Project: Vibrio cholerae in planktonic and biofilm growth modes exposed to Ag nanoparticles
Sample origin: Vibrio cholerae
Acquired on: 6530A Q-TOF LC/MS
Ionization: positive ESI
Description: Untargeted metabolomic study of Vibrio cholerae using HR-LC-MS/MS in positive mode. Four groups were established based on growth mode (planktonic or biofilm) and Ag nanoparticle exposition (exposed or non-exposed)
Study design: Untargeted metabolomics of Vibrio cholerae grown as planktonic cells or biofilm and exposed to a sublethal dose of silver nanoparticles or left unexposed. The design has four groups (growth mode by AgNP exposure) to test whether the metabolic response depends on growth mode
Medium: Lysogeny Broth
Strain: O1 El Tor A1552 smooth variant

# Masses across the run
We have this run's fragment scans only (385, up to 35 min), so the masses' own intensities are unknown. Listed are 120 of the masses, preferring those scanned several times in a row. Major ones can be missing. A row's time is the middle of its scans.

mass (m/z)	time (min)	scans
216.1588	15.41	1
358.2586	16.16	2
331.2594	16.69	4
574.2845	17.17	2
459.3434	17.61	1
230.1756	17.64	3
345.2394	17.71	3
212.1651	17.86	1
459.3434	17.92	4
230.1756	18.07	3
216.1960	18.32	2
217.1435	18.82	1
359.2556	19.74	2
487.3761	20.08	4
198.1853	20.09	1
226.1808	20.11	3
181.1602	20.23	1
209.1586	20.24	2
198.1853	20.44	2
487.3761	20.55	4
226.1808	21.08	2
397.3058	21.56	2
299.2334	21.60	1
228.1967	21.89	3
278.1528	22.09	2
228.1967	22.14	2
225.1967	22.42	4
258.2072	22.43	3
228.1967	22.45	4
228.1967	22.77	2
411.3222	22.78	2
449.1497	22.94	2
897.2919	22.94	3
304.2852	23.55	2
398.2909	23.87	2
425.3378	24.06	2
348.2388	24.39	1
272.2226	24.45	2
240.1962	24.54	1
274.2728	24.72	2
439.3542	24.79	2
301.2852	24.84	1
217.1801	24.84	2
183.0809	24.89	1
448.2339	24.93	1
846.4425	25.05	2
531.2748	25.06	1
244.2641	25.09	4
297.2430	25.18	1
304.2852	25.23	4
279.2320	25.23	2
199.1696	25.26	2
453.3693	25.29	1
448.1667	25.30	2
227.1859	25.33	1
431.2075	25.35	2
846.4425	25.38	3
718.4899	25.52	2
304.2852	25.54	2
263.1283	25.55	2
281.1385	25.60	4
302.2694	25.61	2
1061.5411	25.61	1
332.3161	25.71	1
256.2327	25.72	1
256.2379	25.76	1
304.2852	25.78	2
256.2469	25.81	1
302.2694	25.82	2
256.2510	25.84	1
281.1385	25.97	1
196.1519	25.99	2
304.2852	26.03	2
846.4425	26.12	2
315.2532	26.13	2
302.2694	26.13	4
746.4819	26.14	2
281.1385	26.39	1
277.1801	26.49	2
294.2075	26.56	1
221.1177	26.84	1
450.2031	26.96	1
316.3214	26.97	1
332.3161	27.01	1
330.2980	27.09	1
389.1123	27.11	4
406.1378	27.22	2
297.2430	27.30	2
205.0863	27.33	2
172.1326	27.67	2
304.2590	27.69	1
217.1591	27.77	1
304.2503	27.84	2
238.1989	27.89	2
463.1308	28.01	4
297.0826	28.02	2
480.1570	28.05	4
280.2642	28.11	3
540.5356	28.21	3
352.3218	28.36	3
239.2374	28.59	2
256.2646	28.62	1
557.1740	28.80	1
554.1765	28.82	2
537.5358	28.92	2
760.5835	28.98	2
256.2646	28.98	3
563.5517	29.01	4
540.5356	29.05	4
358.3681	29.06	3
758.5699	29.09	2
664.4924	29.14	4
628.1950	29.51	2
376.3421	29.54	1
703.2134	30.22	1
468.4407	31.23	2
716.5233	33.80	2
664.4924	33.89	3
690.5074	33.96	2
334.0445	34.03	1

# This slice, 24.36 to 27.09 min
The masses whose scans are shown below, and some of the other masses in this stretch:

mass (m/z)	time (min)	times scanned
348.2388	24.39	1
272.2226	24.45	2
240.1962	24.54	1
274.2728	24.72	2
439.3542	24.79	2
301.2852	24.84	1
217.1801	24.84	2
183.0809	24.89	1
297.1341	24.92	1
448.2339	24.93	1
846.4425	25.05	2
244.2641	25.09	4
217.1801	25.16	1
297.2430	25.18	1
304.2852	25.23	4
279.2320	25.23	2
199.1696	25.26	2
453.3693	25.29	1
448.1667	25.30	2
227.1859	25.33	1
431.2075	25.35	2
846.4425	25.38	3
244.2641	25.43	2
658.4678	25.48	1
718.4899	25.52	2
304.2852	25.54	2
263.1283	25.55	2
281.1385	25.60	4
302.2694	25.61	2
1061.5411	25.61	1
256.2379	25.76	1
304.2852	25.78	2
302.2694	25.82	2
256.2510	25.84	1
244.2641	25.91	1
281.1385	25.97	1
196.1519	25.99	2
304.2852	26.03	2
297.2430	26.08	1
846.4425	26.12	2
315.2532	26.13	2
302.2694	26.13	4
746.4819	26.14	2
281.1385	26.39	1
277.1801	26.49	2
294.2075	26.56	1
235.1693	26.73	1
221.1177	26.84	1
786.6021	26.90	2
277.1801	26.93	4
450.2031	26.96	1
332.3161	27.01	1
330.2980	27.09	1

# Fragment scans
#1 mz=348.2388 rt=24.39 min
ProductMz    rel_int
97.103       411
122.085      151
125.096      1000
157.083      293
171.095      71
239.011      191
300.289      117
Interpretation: Best ion formula, uncertain: C17H34NO6+.

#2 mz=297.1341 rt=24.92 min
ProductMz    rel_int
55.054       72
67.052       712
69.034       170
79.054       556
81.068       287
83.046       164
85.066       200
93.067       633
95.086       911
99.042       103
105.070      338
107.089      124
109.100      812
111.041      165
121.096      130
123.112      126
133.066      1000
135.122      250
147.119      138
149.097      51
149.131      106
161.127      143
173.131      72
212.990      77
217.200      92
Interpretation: Likely formula C15H20O6 ([M+H]+, ion C15H21O6+).

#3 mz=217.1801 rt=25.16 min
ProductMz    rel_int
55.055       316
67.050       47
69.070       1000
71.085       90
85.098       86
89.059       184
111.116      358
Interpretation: Likely formula C12H24O3 ([M+H]+, ion C12H25O3+).
Candidates for C12H24O3 [M+H]+, with the chance of each:
  CC(C)C(=O)OCC(C)(C)C(O)C(C)C (28%)
  (1-hydroxy-2,2,4-trimethylpentan-3-yl) 2-methylpropanoate, CC(C)C(=O)OC(C(C)C)C(C)(C)CO (7%)
  3-hydroxy-2,4,4-trimethylpentyl 2-methylpropanoate, CC(C)C(=O)OCC(C)C(O)C(C)(C)C (3%)
  CC(C)C(=O)OC(C(C)CO)C(C)(C)C (3%)
  something else (59%)
Annotated peaks:
  m/z 55.055 C4H7+ (loss of C8H18O3)
  m/z 69.070 C5H9+ (loss of C7H16O3)
  m/z 71.085 C5H11+ (loss of C7H14O3)
  m/z 111.116 C8H15+ (loss of C4H10O3)

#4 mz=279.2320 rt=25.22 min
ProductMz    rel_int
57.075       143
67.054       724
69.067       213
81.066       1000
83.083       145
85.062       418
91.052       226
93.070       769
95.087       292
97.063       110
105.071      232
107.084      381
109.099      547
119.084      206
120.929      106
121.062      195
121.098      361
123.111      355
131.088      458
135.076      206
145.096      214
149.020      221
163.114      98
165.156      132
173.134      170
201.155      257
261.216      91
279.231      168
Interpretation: Ion formula C18H31O2+; adduct and structure open. Much of the strong signal is not assigned to this ion.

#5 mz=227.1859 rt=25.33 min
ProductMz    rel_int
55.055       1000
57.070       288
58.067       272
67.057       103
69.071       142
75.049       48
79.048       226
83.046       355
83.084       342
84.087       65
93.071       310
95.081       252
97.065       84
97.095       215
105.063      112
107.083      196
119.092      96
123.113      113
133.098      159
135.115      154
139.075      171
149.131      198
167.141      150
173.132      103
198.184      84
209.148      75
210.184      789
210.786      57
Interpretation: No annotation.

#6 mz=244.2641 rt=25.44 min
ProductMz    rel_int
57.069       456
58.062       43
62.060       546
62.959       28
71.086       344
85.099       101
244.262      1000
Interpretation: Likely formula C15H33NO ([M+H]+, ion C15H34NO+).
Candidates for C15H33NO [M+H]+, with the chance of each:
  2-(tridecan-2-ylamino)ethanol, CCCCCCCCCCCC(C)NCCO (16%)
  something else (84%)
Annotated peaks:
  m/z 57.069 C4H9+ (loss of C11H25NO)
  m/z 62.060 C2H8NO+ (loss of C13H26)
  m/z 71.086 C5H11+ (loss of C10H23NO)
  m/z 244.262 C15H34NO+ precursor

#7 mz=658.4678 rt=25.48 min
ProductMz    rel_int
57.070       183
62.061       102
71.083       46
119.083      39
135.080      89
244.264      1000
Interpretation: By mass alone: 135.080 C9H11O+, 57.070 C4H9+.

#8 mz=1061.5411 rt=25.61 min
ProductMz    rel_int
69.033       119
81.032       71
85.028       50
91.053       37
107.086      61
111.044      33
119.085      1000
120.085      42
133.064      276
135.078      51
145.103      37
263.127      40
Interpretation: By mass alone: 119.085 C9H11+, 107.086 C8H11+, 69.033 C4H5O+.

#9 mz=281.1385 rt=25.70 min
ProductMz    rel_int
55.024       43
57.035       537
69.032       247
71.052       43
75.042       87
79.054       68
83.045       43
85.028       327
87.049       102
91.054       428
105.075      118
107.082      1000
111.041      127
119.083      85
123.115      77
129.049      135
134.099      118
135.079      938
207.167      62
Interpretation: Losses from the precursor: C6H10O4 to 135.079. By mass alone: 91.054 C7H7+, 85.028 C4H5O2+, 79.054 C6H7+.

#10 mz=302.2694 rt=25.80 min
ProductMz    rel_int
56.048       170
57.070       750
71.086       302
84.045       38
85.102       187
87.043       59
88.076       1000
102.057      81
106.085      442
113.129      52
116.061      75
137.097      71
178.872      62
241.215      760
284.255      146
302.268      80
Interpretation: Likely formula C17H35NO3 ([M+H]+, ion C17H36NO3+). Class: Fatty Acyls.
Candidates for C17H35NO3 [M+H]+, with the chance of each:
  N,N-bis(2-hydroxyethyl)tridecanamide, CCCCCCCCCCCCC(=O)N(CCO)CCO (16%)
  something else (84%)
Annotated peaks:
  m/z 56.048 C3H6N+
  m/z 57.070 C4H9+
  m/z 71.086 C5H11+
  m/z 87.043 C4H7O2+
  m/z 88.076 C4H10NO+
  m/z 241.215 C15H29O2+ (loss of C2H7NO)
  m/z 302.268 C17H36NO3+ precursor

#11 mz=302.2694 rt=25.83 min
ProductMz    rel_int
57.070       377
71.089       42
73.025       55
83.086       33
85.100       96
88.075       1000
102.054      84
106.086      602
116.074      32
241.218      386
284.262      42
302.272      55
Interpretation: Likely formula C17H35NO3 ([M+H]+, ion C17H36NO3+). Class: Fatty Acyls.
Candidates for C17H35NO3 [M+H]+, with the chance of each:
  N,N-bis(2-hydroxyethyl)tridecanamide, CCCCCCCCCCCCC(=O)N(CCO)CCO (16%)
  something else (84%)
Annotated peaks:
  m/z 57.070 C4H9+
  m/z 85.100 C6H13+
  m/z 88.075 C4H10NO+
  m/z 102.054 C4H8NO2+
  m/z 106.086 C4H12NO2+ (loss of C13H24O)

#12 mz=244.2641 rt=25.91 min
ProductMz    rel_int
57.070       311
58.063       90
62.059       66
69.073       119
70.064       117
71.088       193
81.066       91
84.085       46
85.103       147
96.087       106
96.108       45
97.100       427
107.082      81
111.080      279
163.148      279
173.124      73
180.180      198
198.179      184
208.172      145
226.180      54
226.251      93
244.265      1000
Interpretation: Losses from the precursor: H2O to 226.251.

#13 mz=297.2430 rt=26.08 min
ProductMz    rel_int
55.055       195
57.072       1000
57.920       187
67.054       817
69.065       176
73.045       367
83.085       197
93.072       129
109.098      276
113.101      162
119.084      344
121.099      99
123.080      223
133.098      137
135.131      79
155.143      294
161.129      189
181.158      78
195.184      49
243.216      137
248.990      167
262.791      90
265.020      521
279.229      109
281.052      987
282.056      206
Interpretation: Likely formula C18H32O3 ([M+H]+, ion C18H33O3+). Much of the strong signal is not assigned to this ion.

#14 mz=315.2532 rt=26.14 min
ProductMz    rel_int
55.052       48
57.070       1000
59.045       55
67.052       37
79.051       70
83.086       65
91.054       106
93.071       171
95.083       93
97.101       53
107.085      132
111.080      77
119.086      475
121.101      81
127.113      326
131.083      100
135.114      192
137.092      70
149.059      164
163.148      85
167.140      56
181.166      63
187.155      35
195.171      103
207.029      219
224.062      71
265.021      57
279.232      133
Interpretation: Best ion formula, uncertain: C18H35O4+. This ion alone may not settle the call.
Annotated peaks:
  m/z 57.070 C4H9+
  m/z 91.054 C7H7+
  m/z 97.101 C7H13+
  m/z 107.085 C8H11+
  m/z 111.080 C7H11O+
  m/z 119.086 C9H11+
  m/z 121.101 C9H13+
  m/z 163.148 C12H19+

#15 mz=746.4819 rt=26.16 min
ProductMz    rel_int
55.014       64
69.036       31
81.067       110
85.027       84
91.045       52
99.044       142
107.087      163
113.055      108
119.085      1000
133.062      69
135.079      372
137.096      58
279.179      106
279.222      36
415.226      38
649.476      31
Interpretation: By mass alone: 135.079 C9H11O+, 119.085 C9H11+.

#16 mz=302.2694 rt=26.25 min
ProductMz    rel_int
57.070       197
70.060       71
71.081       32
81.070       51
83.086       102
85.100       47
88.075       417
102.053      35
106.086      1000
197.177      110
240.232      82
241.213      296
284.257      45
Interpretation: Likely formula C17H35NO3 ([M+H]+, ion C17H36NO3+). Class: Fatty Acyls.
Candidates for C17H35NO3 [M+H]+, with the chance of each:
  N,N-bis(2-hydroxyethyl)tridecanamide, CCCCCCCCCCCCC(=O)N(CCO)CCO (48%)
  2-(2-hydroxyethylamino)ethyl tridecanoate, CCCCCCCCCCCCC(=O)OCCNCCO (6%)
  something else (46%)
Annotated peaks:
  m/z 57.070 C4H9+
  m/z 81.070 C6H9+
  m/z 83.086 C6H11+
  m/z 85.100 C6H13+
  m/z 88.075 C4H10NO+
  m/z 106.086 C4H12NO2+ (loss of C13H24O)
  m/z 240.232 C15H30NO+ (loss of C2H6O2)
  m/z 284.257 C17H34NO2+ (loss of H2O)

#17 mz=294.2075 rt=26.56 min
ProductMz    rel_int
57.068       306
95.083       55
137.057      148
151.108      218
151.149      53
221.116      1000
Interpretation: Ion formula C17H28NO3+; adduct and structure open.
Annotated peaks:
  m/z 221.116 C13H17O3+ (loss of C4H11N)

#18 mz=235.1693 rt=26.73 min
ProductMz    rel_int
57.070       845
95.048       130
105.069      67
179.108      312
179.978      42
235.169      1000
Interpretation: Likely formula C15H22O2 ([M+H]+, ion C15H23O2+).
Candidates for C15H22O2 [M+H]+, with the chance of each:
  3,5-Ditert-butyl-4-hydroxybenzaldehyde, CC(C)(C)c1cc(C=O)cc(C(C)(C)C)c1O (41%)
  3,5-Di-tert-butylsalicylaldehyde, CC(C)(C)c1cc(C=O)c(O)c(C(C)(C)C)c1 (17%)
  something else (42%)
Annotated peaks:
  m/z 57.070 C4H9+ (loss of C11H14O2)
  m/z 95.048 C6H7O+ (loss of C9H16O)
  m/z 105.069 C8H9+ (loss of C7H14O2)
  m/z 235.169 C15H23O2+ precursor

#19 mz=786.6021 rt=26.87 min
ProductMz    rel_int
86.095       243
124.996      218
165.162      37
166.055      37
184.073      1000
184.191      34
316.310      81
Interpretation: PC 36:2, C44H84NO8P, [M+H]+; phosphatidylcholine by its class-specific fragments. Sum composition; the individual chains are not resolved.
Annotated peaks:
  m/z 86.095 C5H12N+
  m/z 184.073 C5H15NO4P+

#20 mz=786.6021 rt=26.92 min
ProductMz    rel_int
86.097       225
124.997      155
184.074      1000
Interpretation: Ion formula C44H85NO8P+; adduct and structure open. Class: Glycerophospholipids.
Annotated peaks:
  m/z 86.097 C5H12N+

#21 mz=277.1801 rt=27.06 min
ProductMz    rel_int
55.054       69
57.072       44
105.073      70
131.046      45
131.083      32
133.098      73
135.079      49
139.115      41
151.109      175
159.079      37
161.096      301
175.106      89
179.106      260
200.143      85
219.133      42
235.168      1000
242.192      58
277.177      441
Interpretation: Losses from the precursor: C2H2O to 235.168. Tentative formulas, best first: C17H25O3+, score 0.65. Assuming C17H25O3+: assigned ions: 235.168 C15H23O2+, 179.106 C11H15O2+, 161.096 C11H13O+, 135.079 C9H11O+, 55.054 C4H7+. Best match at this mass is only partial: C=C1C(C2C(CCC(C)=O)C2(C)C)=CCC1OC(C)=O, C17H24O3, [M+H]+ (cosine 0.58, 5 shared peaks).

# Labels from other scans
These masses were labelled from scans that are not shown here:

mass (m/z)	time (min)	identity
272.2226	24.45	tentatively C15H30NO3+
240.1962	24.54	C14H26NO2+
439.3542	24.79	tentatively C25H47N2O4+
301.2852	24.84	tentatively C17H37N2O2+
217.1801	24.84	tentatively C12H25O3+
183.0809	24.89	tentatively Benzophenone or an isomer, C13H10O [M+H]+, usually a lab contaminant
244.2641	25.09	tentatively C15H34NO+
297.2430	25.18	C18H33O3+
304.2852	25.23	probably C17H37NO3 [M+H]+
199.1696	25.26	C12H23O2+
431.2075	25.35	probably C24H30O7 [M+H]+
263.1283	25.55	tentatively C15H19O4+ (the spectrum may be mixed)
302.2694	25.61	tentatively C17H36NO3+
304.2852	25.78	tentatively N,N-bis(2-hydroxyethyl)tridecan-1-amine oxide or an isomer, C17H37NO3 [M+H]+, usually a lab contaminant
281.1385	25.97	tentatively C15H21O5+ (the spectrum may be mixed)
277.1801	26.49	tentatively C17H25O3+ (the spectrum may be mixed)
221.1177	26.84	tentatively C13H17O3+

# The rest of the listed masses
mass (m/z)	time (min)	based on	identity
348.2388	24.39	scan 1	tentatively C17H34NO6+
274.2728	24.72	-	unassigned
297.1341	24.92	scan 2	probably C15H20O6 [M+H]+
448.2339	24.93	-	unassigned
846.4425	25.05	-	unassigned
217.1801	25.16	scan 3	probably C12H24O3 [M+H]+
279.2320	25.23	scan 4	probably C18H31O2+ (the spectrum may be mixed)
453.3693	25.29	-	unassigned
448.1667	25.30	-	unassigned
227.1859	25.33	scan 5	unassigned
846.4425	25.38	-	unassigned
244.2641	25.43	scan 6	probably C15H33NO [M+H]+
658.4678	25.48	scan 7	unassigned
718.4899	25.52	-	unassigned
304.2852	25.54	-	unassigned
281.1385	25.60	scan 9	unassigned
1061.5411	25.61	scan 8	unassigned
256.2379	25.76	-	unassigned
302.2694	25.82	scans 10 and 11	probably C17H35NO3 [M+H]+
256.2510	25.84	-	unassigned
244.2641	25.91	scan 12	unassigned
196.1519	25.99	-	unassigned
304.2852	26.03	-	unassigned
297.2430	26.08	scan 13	probably C18H32O3 [M+H]+ (the spectrum may be mixed)
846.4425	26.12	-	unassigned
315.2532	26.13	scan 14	tentatively C18H35O4+
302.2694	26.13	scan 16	probably C17H35NO3 [M+H]+
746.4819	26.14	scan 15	unassigned
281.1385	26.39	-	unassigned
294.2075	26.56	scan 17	C17H28NO3+
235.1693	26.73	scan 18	probably C15H22O2 [M+H]+
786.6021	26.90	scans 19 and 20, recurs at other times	PC 36:2, C44H84NO8P [M+H]+ (perhaps background, or a peak's tail)
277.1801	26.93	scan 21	unassigned
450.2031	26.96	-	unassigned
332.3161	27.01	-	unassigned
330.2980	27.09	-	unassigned